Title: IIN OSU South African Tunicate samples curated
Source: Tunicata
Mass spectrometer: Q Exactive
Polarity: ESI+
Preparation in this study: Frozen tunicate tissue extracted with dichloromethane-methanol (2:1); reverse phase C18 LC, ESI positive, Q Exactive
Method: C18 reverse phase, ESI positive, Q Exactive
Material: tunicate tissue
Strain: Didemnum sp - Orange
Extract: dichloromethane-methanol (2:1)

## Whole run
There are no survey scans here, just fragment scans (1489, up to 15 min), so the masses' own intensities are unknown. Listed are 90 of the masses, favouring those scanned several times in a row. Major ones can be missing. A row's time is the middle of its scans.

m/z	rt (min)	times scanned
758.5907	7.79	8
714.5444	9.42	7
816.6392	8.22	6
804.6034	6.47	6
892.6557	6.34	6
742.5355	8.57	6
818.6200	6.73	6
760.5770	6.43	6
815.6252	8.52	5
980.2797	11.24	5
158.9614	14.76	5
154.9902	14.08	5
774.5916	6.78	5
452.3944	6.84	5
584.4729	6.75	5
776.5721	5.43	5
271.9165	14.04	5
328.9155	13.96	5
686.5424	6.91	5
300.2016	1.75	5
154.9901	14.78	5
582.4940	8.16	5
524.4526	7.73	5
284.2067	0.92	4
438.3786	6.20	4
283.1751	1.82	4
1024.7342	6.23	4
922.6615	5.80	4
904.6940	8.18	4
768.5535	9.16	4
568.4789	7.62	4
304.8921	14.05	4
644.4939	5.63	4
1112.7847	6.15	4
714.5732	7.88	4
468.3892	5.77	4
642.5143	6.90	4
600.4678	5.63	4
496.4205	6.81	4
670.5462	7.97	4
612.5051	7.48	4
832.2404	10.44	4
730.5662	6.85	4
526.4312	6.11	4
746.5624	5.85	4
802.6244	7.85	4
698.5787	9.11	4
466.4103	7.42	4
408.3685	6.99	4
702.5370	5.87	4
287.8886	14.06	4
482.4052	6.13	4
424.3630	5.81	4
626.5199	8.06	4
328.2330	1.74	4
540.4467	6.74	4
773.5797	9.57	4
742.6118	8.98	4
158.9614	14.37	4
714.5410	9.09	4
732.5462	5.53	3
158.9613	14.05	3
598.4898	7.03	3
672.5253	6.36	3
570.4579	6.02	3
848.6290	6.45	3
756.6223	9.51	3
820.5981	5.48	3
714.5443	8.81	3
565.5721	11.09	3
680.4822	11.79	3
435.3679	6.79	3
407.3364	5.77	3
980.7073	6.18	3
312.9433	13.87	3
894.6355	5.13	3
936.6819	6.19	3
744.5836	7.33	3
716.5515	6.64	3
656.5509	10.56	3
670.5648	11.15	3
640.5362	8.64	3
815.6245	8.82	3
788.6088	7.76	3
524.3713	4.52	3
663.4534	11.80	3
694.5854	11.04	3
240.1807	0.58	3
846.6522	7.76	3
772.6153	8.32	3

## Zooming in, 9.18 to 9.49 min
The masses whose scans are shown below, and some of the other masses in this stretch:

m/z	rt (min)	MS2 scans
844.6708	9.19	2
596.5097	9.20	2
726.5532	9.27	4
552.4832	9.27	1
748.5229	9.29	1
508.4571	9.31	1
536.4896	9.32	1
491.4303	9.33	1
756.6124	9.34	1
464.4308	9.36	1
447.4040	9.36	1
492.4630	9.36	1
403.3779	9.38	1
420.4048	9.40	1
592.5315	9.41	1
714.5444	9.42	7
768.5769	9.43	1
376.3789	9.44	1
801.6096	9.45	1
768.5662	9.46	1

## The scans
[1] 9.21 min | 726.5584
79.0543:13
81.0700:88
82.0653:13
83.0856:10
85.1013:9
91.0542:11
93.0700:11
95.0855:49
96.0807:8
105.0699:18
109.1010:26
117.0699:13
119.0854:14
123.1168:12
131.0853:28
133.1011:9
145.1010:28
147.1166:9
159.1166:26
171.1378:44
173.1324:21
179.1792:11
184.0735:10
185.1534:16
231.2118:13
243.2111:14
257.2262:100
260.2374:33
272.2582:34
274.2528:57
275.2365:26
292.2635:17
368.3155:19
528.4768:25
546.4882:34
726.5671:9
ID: Fragments with one fitting formula: 173.1324 C13H17+, 159.1166 C12H15+, 147.1166 C11H15+, 145.1010 C11H13+, 131.0853 C10H11+, 123.1168 C9H15+, 119.0854 C9H11+, 117.0699 C9H9+, 109.1010 C8H13+, 105.0699 C8H9+, 96.0807 C6H10N+, 95.0855 C7H11+, 93.0700 C7H9+, 91.0542 C7H7+, 85.1013 C6H13+, 83.0856 C6H11+, 82.0653 C5H8N+, 81.0700 C6H9+, 79.0543 C6H7+. Candidate ion formulas, none certain: C45H77NO4P+ 0.33.

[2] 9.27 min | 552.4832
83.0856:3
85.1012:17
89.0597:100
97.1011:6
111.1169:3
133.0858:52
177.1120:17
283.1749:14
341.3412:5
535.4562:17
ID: Likely formula C30H62O7 ([M+NH4]+, ion C30H66NO7+). Likely class: Organooxygen compounds.
Peaks: 535.4562 C30H63O7+ (loss of NH3); 283.1749 C12H27O7+; 97.1011 C7H13+; 85.1012 C6H13+

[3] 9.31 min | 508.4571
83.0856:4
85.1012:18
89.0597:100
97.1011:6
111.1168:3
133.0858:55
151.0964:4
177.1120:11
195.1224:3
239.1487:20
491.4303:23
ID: [M+NH4]+ of C28H58O6; a weak lead is 2-[2-[2-[2-(2-octadecoxyethoxy)ethoxy]ethoxy]ethoxy]ethanol, CCCCCCCCCCCCCCCCCCOCCOCCOCCOCCOCCO or something close to it.
Peaks: 491.4303 C28H59O6+ (loss of NH3); 239.1487 C10H23O6+; 151.0964 C6H15O4+; 97.1011 C7H13+; 85.1012 C6H13+

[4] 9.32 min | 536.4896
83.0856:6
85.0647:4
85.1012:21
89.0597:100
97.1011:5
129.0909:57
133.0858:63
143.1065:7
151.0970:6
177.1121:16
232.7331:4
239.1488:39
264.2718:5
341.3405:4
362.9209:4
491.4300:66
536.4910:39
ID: Likely formula C30H62O6 ([M+NH4]+, ion C30H66NO6+).
Possible structures for C30H62O6 [M+NH4]+ (probability): 0.15 CCCCCCCCCCCCCCCCCCCCOCCOCCOCCOCCOCCO (in silico); 0.85 none of these
Peaks: 536.4910 C30H66NO6+ precursor; 491.4300 C28H59O6+ (loss of C2H7N); 239.1488 C10H23O6+; 151.0970 C6H15O4+; 143.1065 C8H15O2+; 129.0909 C7H13O2+; 97.1011 C7H13+; 85.1012 C6H13+; 85.0647 C5H9O+; 83.0856 C6H11+

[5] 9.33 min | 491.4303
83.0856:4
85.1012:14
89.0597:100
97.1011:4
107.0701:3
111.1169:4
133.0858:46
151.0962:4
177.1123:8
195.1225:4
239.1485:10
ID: Elutes with scan 3, and together they fit one molecule, C28H58O6, as [M+NH4]+ there and [M+H]+ here. The ion is then C28H59O6+.
Peaks: 239.1485 C10H23O6+; 195.1225 C8H19O5+; 151.0962 C6H15O4+; 97.1011 C7H13+; 85.1012 C6H13+

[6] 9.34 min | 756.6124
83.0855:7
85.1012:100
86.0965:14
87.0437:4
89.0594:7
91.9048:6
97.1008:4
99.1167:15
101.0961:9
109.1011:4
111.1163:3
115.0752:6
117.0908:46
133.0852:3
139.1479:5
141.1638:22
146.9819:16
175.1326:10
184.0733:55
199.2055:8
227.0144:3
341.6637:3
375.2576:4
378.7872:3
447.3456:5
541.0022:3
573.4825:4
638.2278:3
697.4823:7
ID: Fragments with one fitting formula: 141.1638 C10H21+, 139.1479 C10H19+, 101.0961 C6H13O+, 99.1167 C7H15+, 89.0594 C4H9O2+, 86.0965 C5H12N+, 85.1012 C6H13+, 83.0855 C6H11+.

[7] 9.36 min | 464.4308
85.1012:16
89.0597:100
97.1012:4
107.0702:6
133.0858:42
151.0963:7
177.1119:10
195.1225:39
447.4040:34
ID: [M+NH4]+ of C26H54O5; a weak lead is 2-[2-[2-(2-octadecoxyethoxy)ethoxy]ethoxy]ethanol, CCCCCCCCCCCCCCCCCCOCCOCCOCCOCCO or something close to it. Likely class: Organooxygen compounds.
Peaks: 447.4040 C26H55O5+ (loss of NH3); 195.1225 C8H19O5+; 151.0963 C6H15O4+; 107.0702 C4H11O3+; 85.1012 C6H13+

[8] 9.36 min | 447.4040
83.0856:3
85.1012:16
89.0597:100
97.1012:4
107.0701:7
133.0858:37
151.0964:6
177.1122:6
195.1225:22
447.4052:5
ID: Comes out with scan 7, and the two masses fit one molecule, C26H54O5, as [M+NH4]+ there and [M+H]+ here. The ion is then C26H55O5+.
Possible structures for C26H54O5 [M+H]+ (probability): 0.49 2-[2-[2-(2-octadecoxyethoxy)ethoxy]ethoxy]ethanol, CCCCCCCCCCCCCCCCCCOCCOCCOCCOCCO; 0.51 none of these
Peaks: 447.4052 C26H55O5+ precursor; 195.1225 C8H19O5+; 151.0964 C6H15O4+; 107.0701 C4H11O3+; 97.1012 C7H13+; 85.1012 C6H13+

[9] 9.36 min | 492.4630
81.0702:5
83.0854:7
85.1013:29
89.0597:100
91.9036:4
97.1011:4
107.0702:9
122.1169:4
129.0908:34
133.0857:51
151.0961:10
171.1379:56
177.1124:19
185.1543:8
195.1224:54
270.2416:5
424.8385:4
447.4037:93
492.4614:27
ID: [M+NH4]+ of C28H58O5; a weak lead is 2-[2-[2-(2-icosoxyethoxy)ethoxy]ethoxy]ethanol, CCCCCCCCCCCCCCCCCCCCOCCOCCOCCOCCO or something close to it.
Peaks: 492.4614 C28H62NO5+ precursor; 447.4037 C26H55O5+ (loss of C2H7N); 270.2416 C16H32NO2+; 195.1224 C8H19O5+; 185.1543 C11H21O2+; 171.1379 C10H19O2+; 151.0961 C6H15O4+; 129.0908 C7H13O2+; 107.0702 C4H11O3+; 85.1013 C6H13+; 83.0854 C6H11+; 81.0702 C6H9+

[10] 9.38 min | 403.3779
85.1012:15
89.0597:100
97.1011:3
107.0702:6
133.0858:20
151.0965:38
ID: [M+H]+ of C24H50O4; a weak lead is 2-[2-(2-octadecoxyethoxy)ethoxy]ethanol, CCCCCCCCCCCCCCCCCCOCCOCCOCCO or something close to it.
Peaks: 151.0965 C6H15O4+; 107.0702 C4H11O3+; 85.1012 C6H13+

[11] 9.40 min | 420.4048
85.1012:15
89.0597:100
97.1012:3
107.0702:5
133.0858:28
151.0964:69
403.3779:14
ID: Elutes with scan 10, and together they fit one molecule, C24H50O4, as [M+H]+ there and [M+NH4]+ here. The ion is then C24H54NO4+.
Possible structures for C24H50O4 [M+NH4]+ (probability): 0.62 2-[2-(2-octadecoxyethoxy)ethoxy]ethanol, CCCCCCCCCCCCCCCCCCOCCOCCOCCO; 0.03 CC(C)CCCCCCCCCCCCCCCOCCOCCOCCO (in silico); 0.35 none of these
Peaks: 403.3779 C24H51O4+ (loss of NH3); 151.0964 C6H15O4+; 107.0702 C4H11O3+; 85.1012 C6H13+

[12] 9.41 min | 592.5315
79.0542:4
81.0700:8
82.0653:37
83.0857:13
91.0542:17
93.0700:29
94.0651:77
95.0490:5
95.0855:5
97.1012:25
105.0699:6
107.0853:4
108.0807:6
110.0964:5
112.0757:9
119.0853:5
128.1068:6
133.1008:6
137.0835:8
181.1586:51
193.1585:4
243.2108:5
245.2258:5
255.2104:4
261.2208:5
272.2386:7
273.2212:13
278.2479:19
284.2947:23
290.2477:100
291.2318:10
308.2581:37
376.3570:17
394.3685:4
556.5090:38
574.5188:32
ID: Level 4: C37H70NO4+.
Peaks: 574.5188 C37H68NO3+ (loss of H2O); 556.5090 C37H66NO2+ (loss of 2 H2O); 394.3685 C25H48NO2+; 376.3570 C25H46NO+; 308.2581 C19H34NO2+; 291.2318 C19H31O2+; 290.2477 C19H32NO+; 284.2947 C18H38NO+; 278.2479 C18H32NO+; 273.2212 C19H29O+; 261.2208 C18H29O+; 255.2104 C19H27+; 245.2258 C18H29+; 243.2108 C18H27+; 193.1585 C13H21O+; 181.1586 C12H21O+; 128.1068 C7H14NO+; 119.0853 C9H11+; 112.0757 C6H10NO+; 110.0964 C7H12N+; 108.0807 C7H10N+; 105.0699 C8H9+; 97.1012 C7H13+; 95.0855 C7H11+; 95.0490 C6H7O+; 94.0651 C6H8N+; 93.0700 C7H9+; 91.0542 C7H7+; 83.0857 C6H11+; 82.0653 C5H8N+; 81.0700 C6H9+

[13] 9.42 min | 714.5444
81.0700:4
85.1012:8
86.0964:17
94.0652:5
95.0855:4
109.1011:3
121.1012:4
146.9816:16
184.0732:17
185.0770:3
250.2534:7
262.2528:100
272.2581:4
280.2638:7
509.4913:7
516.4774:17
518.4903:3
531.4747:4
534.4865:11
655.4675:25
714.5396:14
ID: Likely the lipid LPC 30:0 (C38H78NO7P, [M+Na]+). A better scan would help confirm this.
Peaks: 714.5396 C38H78NNaO7P+ precursor; 655.4675 C35H69NaO7P+ (loss of C3H9N); 516.4774 C32H63NNaO2+; 509.4913 C33H65O3+; 280.2638 C18H34NO+; 272.2581 C16H34NO2+; 262.2528 C18H32N+; 250.2534 C17H32N+; 146.9816 C2H5NaO4P+; 121.1012 C9H13+; 94.0652 C6H8N+; 86.0964 C5H12N+; 85.1012 C6H13+

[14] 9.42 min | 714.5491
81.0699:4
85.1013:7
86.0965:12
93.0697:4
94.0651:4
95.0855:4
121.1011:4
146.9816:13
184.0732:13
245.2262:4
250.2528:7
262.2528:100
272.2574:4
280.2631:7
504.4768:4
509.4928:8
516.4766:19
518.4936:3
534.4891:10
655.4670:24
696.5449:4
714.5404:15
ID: Candidate ion formulas, none certain: C40H76NO9+ 0.52. If right, neutral C40H75NO9, [M+H]+. Under C40H76NO9+: fragment formulas: 534.4891 C34H64NO3+, 516.4766 C34H62NO2+, 509.4928 C33H65O3+, 280.2631 C18H34NO+, 262.2528 C18H32N+, 250.2528 C17H32N+, 245.2262 C18H29+, 95.0855 C7H11+, 94.0651 C6H8N+, 86.0965 C5H12N+, 85.1013 C6H13+. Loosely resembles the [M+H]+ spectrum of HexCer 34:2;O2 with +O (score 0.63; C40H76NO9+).

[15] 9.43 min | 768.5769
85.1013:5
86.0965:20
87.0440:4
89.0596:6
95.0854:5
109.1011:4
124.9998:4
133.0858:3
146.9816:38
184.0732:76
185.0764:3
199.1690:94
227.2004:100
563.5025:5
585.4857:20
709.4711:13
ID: Fragments with one fitting formula: 95.0854 C7H11+, 89.0596 C4H9O2+, 86.0965 C5H12N+, 85.1013 C6H13+.

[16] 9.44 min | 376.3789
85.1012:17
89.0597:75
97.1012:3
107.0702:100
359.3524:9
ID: Likely formula C22H46O3 ([M+NH4]+, ion C22H50NO3+).
Possible structures for C22H46O3 [M+NH4]+ (probability): 0.42 2-(2-octadecoxyethoxy)ethanol, CCCCCCCCCCCCCCCCCCOCCOCCO; 0.16 2-[2-(16-methylheptadecoxy)ethoxy]ethanol, CC(C)CCCCCCCCCCCCCCCOCCOCCO; 0.42 none of these
Peaks: 359.3524 C22H47O3+ (loss of NH3); 107.0702 C4H11O3+; 85.1012 C6H13+

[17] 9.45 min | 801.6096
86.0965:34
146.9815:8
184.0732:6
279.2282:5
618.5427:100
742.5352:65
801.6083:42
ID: Likely formula C42H87N2O8P ([M+Na]+, ion C42H87N2NaO8P+).
Peaks: 801.6083 C42H87N2NaO8P+ precursor; 742.5352 C39H78NNaO8P+ (loss of C3H9N); 146.9815 C2H5NaO4P+; 86.0965 C5H12N+

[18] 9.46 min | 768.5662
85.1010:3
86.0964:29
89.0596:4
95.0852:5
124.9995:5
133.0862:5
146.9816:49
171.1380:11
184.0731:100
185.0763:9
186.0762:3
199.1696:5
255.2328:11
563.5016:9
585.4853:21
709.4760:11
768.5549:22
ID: Fragments with one fitting formula: 171.1380 C10H19O2+, 95.0852 C7H11+, 86.0964 C5H12N+.

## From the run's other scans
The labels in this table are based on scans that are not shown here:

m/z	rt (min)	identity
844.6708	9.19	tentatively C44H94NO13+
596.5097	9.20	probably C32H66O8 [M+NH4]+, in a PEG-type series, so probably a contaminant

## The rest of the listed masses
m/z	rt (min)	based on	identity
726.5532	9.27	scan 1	unknown
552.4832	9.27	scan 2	probably C30H62O7 [M+NH4]+, in a PEG-type series, so probably a contaminant
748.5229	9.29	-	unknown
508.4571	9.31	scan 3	tentatively 2-[2-[2-[2-(2-octadecoxyethoxy)ethoxy]ethoxy]ethoxy]ethanol or an isomer, C28H58O6 [M+NH4]+, usually a lab contaminant
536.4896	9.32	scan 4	probably C30H62O6 [M+NH4]+
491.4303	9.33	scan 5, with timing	probably [M+H]+ of the molecule that gives 508.4571 (C28H58O6), usually a lab contaminant
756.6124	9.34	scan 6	unknown
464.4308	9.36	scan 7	tentatively 2-[2-[2-(2-octadecoxyethoxy)ethoxy]ethoxy]ethanol or an isomer, C26H54O5 [M+NH4]+, usually a lab contaminant
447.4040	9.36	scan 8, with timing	probably [M+H]+ of the molecule that gives 464.4308 (C26H54O5), usually a lab contaminant
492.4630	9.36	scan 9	tentatively 2-[2-[2-(2-icosoxyethoxy)ethoxy]ethoxy]ethanol or an isomer, C28H58O5 [M+NH4]+, usually a lab contaminant
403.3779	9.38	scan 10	tentatively 2-[2-(2-octadecoxyethoxy)ethoxy]ethanol or an isomer, C24H50O4 [M+H]+, usually a lab contaminant
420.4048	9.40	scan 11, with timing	probably [M+NH4]+ of the molecule that gives 403.3779 (tentatively 2-[2-(2-octadecoxyethoxy)ethoxy]ethanol or an isomer), usually a lab contaminant
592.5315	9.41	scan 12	C37H70NO4+
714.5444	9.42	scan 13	likely LPC 30:0, C38H78NO7P [M+Na]+
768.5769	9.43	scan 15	unknown
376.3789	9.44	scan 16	probably C22H46O3 [M+NH4]+, in a PEG-type series, so probably a contaminant
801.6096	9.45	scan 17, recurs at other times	probably C42H87N2O8P [M+Na]+ (perhaps background, or a peak's tail)
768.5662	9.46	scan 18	unknown

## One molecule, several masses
- At 9.31 min, 2 masses probably come from one molecule, tentatively 2-[2-[2-[2-(2-octadecoxyethoxy)ethoxy]ethoxy]ethoxy]ethanol or an isomer (C28H58O6), usually a lab contaminant: 508.4571 [M+NH4]+ and 491.4303 [M+H]+.
- At 9.36 min, 2 masses probably come from one molecule, tentatively 2-[2-[2-(2-octadecoxyethoxy)ethoxy]ethoxy]ethanol or an isomer (C26H54O5), usually a lab contaminant: 464.4308 [M+NH4]+ and 447.4040 [M+H]+.
- At 9.38 min, 2 masses probably come from one molecule, tentatively 2-[2-(2-octadecoxyethoxy)ethoxy]ethanol or an isomer (C24H50O4), usually a lab contaminant: 403.3779 [M+H]+ and 420.4048 [M+NH4]+.